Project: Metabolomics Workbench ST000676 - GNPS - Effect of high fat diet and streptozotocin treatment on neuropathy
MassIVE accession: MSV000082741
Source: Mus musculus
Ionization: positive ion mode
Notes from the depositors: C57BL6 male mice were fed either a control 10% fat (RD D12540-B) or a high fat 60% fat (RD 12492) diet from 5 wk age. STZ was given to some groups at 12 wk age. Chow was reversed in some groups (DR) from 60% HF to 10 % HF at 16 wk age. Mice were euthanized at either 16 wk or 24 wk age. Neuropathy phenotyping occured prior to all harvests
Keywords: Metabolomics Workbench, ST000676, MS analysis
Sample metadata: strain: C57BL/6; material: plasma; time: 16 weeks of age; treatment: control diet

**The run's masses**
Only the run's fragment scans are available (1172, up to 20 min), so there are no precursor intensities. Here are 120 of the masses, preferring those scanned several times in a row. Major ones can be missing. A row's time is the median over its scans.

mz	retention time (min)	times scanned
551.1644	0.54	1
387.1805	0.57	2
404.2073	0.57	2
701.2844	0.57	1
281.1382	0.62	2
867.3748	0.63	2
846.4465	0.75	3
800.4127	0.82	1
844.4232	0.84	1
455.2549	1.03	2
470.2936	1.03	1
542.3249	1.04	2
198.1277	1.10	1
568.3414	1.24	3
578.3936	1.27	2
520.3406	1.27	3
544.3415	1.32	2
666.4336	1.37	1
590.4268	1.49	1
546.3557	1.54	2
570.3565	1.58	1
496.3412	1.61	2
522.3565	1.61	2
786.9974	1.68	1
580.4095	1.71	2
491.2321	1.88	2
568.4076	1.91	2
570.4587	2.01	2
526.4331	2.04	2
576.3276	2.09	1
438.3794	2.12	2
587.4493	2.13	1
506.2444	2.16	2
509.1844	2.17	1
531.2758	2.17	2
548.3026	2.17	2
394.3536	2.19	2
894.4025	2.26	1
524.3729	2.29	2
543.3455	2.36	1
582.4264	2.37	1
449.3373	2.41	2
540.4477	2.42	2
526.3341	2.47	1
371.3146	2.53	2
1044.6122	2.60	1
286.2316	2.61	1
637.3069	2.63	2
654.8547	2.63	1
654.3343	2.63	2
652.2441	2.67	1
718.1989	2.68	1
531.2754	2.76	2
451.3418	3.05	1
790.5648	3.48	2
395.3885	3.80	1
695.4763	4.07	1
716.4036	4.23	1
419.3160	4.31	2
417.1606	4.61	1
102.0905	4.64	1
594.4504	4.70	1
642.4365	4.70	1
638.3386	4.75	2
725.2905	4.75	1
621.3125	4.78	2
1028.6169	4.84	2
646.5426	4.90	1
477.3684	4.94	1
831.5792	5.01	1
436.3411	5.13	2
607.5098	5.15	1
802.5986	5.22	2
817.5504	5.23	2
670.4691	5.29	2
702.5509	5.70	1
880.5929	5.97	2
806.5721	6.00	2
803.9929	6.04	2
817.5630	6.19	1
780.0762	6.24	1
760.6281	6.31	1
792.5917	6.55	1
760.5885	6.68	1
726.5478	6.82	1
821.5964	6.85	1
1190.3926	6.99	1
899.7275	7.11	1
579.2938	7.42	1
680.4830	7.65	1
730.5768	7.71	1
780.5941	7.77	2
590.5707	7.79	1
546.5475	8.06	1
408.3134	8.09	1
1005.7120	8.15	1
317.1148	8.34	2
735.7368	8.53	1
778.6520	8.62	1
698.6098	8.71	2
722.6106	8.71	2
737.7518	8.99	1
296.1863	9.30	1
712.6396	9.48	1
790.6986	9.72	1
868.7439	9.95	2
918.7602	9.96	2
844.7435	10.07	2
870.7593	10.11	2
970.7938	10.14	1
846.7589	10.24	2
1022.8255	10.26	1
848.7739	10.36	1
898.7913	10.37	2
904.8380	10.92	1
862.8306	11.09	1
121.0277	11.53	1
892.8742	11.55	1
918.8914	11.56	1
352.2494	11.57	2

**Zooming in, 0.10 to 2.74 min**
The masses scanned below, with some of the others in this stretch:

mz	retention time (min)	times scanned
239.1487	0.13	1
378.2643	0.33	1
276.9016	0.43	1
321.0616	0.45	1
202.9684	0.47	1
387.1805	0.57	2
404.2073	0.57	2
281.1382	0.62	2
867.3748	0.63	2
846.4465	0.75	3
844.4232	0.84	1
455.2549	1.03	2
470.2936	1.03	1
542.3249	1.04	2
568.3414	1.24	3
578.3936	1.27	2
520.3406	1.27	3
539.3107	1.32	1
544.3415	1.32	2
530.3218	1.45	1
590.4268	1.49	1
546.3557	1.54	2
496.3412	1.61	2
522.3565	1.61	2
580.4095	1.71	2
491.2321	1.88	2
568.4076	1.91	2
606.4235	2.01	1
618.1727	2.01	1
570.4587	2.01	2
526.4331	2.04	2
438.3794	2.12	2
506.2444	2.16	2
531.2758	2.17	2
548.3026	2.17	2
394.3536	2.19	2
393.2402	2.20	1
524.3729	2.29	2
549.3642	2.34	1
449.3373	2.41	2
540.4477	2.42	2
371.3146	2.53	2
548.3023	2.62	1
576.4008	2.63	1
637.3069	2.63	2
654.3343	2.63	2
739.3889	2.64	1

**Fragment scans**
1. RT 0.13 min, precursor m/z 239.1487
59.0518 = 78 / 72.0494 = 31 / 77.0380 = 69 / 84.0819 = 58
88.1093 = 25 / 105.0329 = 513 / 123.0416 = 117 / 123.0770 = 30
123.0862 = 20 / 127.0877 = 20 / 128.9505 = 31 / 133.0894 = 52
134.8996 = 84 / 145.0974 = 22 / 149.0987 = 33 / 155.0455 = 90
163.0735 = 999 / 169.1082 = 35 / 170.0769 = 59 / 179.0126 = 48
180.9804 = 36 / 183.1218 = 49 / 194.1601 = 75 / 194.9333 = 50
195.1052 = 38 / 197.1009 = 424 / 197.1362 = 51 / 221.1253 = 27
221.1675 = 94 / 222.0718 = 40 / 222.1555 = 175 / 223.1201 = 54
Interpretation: Precursor loses C3H6 to 197.1009. Low-mass fragments fit 84.0819 C5H10N+.

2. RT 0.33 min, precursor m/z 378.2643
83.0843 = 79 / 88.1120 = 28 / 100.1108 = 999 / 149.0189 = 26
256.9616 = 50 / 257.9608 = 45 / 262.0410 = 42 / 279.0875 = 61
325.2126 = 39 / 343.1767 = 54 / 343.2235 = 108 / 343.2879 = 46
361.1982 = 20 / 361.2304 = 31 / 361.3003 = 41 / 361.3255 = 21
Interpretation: Ranked ion formulas (unconfirmed): C22H36NO4+, score 0.53. Assuming C22H36NO4+: fragments: 343.2235 C22H31O3+, 100.1108 C6H14N+, 83.0843 C6H11+. Precursor loses H2O + NH3 to 343.2235.

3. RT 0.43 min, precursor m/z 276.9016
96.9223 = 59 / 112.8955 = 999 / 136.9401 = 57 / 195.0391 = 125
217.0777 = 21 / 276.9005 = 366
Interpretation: Reads as salt cluster ion (C4H6O4ClNa2K2+). Confidence 0.97.

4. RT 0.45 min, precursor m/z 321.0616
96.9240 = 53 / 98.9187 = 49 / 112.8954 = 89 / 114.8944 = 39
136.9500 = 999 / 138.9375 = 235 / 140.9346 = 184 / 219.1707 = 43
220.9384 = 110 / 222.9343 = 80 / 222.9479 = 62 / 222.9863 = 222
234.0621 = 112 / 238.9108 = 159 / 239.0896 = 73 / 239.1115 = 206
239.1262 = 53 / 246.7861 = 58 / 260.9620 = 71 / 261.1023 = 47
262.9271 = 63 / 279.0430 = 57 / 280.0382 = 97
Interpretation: Reads as inorganic or metal-containing ion. Confidence 0.80.

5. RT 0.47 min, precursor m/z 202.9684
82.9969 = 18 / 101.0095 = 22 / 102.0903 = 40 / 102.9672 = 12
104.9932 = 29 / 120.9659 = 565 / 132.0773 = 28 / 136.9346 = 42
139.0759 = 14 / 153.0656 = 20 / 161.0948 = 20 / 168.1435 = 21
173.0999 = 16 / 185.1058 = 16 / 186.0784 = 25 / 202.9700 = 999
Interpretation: Reads as salt cluster ion (C4H6O4Na2K+). Confidence 0.97.

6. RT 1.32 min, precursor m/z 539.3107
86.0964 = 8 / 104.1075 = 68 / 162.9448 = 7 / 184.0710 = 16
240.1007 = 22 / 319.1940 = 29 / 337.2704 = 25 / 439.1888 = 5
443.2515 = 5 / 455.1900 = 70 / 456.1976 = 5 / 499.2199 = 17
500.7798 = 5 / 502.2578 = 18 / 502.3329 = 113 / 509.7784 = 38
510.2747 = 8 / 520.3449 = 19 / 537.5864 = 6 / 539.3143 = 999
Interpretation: Low-mass fragments fit 104.1075 C5H14NO+, 86.0964 C5H12N+. Possible markers: 104.1075 (choline).

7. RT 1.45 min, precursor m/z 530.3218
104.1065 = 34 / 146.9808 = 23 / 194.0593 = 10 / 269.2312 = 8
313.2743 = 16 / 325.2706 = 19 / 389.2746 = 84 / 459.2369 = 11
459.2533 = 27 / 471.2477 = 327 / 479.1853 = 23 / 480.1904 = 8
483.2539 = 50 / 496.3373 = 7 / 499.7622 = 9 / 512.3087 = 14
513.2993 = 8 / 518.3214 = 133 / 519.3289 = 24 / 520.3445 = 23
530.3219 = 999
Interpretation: Tentative composition C25H50NNaO7P+. Confidence 0.65. Likely class: Glycerophospholipids.
Annotated peaks:
- 104.1065 C5H14NO+
- 146.9808 C2H5NaO4P+
- 313.2743 C19H37O3+
- 471.2477 C22H41NaO7P+
- 512.3087 C25H48NNaO6P+
- 530.3219 C25H50NNaO7P+ precursor

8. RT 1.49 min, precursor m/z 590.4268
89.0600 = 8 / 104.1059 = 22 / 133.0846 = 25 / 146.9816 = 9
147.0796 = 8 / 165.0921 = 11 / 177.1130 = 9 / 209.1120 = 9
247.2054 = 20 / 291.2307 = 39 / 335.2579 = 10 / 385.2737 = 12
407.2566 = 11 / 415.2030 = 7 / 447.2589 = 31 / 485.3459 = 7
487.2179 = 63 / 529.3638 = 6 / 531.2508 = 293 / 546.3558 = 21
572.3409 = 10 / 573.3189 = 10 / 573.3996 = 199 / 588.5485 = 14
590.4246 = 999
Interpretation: Tentative composition C31H60NO9+. The call may need more than this one scan.

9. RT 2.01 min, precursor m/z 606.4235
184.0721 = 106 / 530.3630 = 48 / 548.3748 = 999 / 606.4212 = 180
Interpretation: Ranked ion formulas (unconfirmed): C31H60NO10+, score 0.43.

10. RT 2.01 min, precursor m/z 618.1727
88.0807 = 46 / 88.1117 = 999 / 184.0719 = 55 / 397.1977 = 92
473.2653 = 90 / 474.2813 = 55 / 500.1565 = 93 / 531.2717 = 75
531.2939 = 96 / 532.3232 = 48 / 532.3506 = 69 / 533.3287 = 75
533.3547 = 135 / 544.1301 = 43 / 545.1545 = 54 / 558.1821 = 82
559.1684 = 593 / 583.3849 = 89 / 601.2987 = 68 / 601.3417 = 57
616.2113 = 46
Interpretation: Ranked ion formulas (unconfirmed): C25H32NO17+, score 0.12. Low-mass fragments fit 88.1117 C5H14N+.

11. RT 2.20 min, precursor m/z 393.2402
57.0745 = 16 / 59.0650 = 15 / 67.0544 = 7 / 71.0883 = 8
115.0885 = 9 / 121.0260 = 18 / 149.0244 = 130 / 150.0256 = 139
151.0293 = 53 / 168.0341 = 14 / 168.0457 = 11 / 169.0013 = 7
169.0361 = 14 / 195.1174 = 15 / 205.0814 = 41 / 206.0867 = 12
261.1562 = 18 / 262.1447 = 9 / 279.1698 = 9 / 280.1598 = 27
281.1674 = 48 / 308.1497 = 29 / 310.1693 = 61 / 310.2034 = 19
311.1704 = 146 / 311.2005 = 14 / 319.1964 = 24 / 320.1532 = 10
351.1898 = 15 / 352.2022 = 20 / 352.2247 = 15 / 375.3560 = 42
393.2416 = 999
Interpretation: Ranked ion formulas (unconfirmed): C21H33N2O5+, score 0.17. Precursor loses C3H6 to 351.1898.

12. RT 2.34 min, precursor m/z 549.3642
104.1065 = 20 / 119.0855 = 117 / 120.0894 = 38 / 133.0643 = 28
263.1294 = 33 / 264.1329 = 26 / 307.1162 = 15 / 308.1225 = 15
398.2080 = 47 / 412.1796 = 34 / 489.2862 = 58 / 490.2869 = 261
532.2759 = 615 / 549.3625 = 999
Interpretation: Precursor loses C3H9N to 490.2869. Low-mass fragments fit 119.0855 C9H11+.

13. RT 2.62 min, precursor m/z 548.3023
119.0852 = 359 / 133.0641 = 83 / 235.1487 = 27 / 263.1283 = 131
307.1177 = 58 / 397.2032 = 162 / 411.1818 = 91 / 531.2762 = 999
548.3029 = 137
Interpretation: Ion C33H42NO6+, likely [M+NH4]+ of C33H38O6; structure open. Confidence 0.90.
Annotated peaks:
- 119.0852 C9H11+
- 133.0641 C9H9O+
- 263.1283 C15H19O4+
- 307.1177 C16H19O6+
- 411.1818 C24H27O6+
- 531.2762 C33H39O6+
- 548.3029 C33H42NO6+ precursor

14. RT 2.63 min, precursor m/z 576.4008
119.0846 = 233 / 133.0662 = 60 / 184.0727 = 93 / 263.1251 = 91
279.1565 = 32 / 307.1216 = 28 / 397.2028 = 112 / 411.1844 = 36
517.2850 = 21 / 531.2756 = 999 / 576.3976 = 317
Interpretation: Tentative composition C30H59NO7P+.

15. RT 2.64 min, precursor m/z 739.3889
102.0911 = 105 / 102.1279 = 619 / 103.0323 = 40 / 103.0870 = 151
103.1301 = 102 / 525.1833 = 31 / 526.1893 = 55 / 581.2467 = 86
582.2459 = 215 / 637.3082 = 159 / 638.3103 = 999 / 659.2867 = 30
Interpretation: Low-mass fragments fit 103.0870 C4H11N2O+, 102.1279 C6H16N+.

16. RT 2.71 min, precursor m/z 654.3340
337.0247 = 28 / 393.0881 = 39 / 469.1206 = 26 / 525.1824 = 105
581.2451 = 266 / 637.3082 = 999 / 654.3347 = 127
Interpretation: Tentatively CC(C)(C)c1ccc(OP2(=O)OCC3(CO2)COP(=O)(Oc2ccc(C(C)(C)C)cc2C(C)(C)C)OC3)c(C(C)(C)C)c1 (C33H50O8P2, [M+NH4]+). Confidence 0.63.
Ranked candidates for C33H50O8P2 [M+NH4]+:
- CC(C)(C)c1ccc(OP2(=O)OCC3(CO2)COP(=O)(Oc2ccc(C(C)(C)C)cc2C(C)(C)C)OC3)c(C(C)(C)C)c1 (63%)
- not listed (37%)
Annotated peaks:
- 525.1824 C25H35O8P2+
- 581.2451 C29H43O8P2+
- 637.3082 C33H51O8P2+
- 654.3347 C33H54NO8P2+ precursor

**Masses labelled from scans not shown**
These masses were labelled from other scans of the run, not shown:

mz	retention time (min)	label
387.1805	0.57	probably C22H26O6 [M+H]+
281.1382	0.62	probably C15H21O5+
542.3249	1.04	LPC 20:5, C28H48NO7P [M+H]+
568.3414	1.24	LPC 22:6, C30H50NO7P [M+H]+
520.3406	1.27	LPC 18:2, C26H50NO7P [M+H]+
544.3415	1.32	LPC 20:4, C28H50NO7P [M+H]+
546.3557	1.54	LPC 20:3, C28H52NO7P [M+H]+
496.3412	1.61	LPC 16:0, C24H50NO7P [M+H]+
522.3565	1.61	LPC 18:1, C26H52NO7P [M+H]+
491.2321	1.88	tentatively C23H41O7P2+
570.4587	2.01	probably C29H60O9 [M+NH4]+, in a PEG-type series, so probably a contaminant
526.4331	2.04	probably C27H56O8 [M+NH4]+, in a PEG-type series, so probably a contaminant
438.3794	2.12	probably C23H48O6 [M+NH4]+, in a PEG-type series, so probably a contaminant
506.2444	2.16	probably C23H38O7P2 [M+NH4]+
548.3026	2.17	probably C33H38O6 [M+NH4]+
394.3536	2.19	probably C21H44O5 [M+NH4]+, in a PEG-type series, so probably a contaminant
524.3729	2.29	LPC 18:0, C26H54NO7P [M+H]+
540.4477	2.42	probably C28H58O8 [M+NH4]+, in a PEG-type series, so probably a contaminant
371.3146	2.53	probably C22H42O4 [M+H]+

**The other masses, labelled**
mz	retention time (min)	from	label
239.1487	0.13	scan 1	unlabelled
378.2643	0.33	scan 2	unlabelled
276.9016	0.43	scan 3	probably a salt cluster ion
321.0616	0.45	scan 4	probably an inorganic or metal-containing ion
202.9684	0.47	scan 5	probably a salt cluster ion
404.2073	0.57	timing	probably [M+NH4]+ of the molecule that gives 387.1805 (C22H26O6)
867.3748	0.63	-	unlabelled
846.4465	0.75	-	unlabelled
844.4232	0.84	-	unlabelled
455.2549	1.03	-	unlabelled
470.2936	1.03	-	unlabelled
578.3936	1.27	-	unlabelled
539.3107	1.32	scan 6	unlabelled
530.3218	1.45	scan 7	tentatively C25H50NNaO7P+
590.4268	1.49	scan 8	tentatively C31H60NO9+
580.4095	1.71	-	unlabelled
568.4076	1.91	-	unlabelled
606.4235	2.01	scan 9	unlabelled
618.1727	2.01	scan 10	unlabelled
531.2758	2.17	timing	probably [M+H]+ of the molecule that gives 548.3026 (C33H38O6)
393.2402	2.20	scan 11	unlabelled
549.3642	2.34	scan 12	unlabelled
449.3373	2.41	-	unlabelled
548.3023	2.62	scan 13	probably C33H38O6 [M+NH4]+
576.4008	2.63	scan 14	tentatively C30H59NO7P+
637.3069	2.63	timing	probably [M+H]+ of the molecule that gives 654.3343 (C33H50O8P2), usually a lab contaminant
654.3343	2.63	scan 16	tentatively CC(C)(C)c1ccc(OP2(=O)OCC3(CO2)COP(=O)(Oc2ccc(C(C)(C)C)cc2C(C)(C)C)OC3)c(C(C)(C)C)c1, C33H50O8P2 [M+NH4]+, usually a lab contaminant
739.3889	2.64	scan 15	unlabelled

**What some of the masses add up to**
- At 0.57 min, 2 masses probably come from one molecule, C22H26O6: 387.1805 [M+H]+ and 404.2073 [M+NH4]+.
- At 2.17 min, 2 masses probably come from one molecule, C33H38O6: 548.3026 [M+NH4]+ and 531.2758 [M+H]+.
- At 2.63 min, 2 masses probably come from one molecule, tentatively CC(C)(C)c1ccc(OP2(=O)OCC3(CO2)COP(=O)(Oc2ccc(C(C)(C)C)cc2C(C)(C)C)OC3)c(C(C)(C)C)c1 (C33H50O8P2), usually a lab contaminant: 654.3343 [M+NH4]+ and 637.3069 [M+H]+.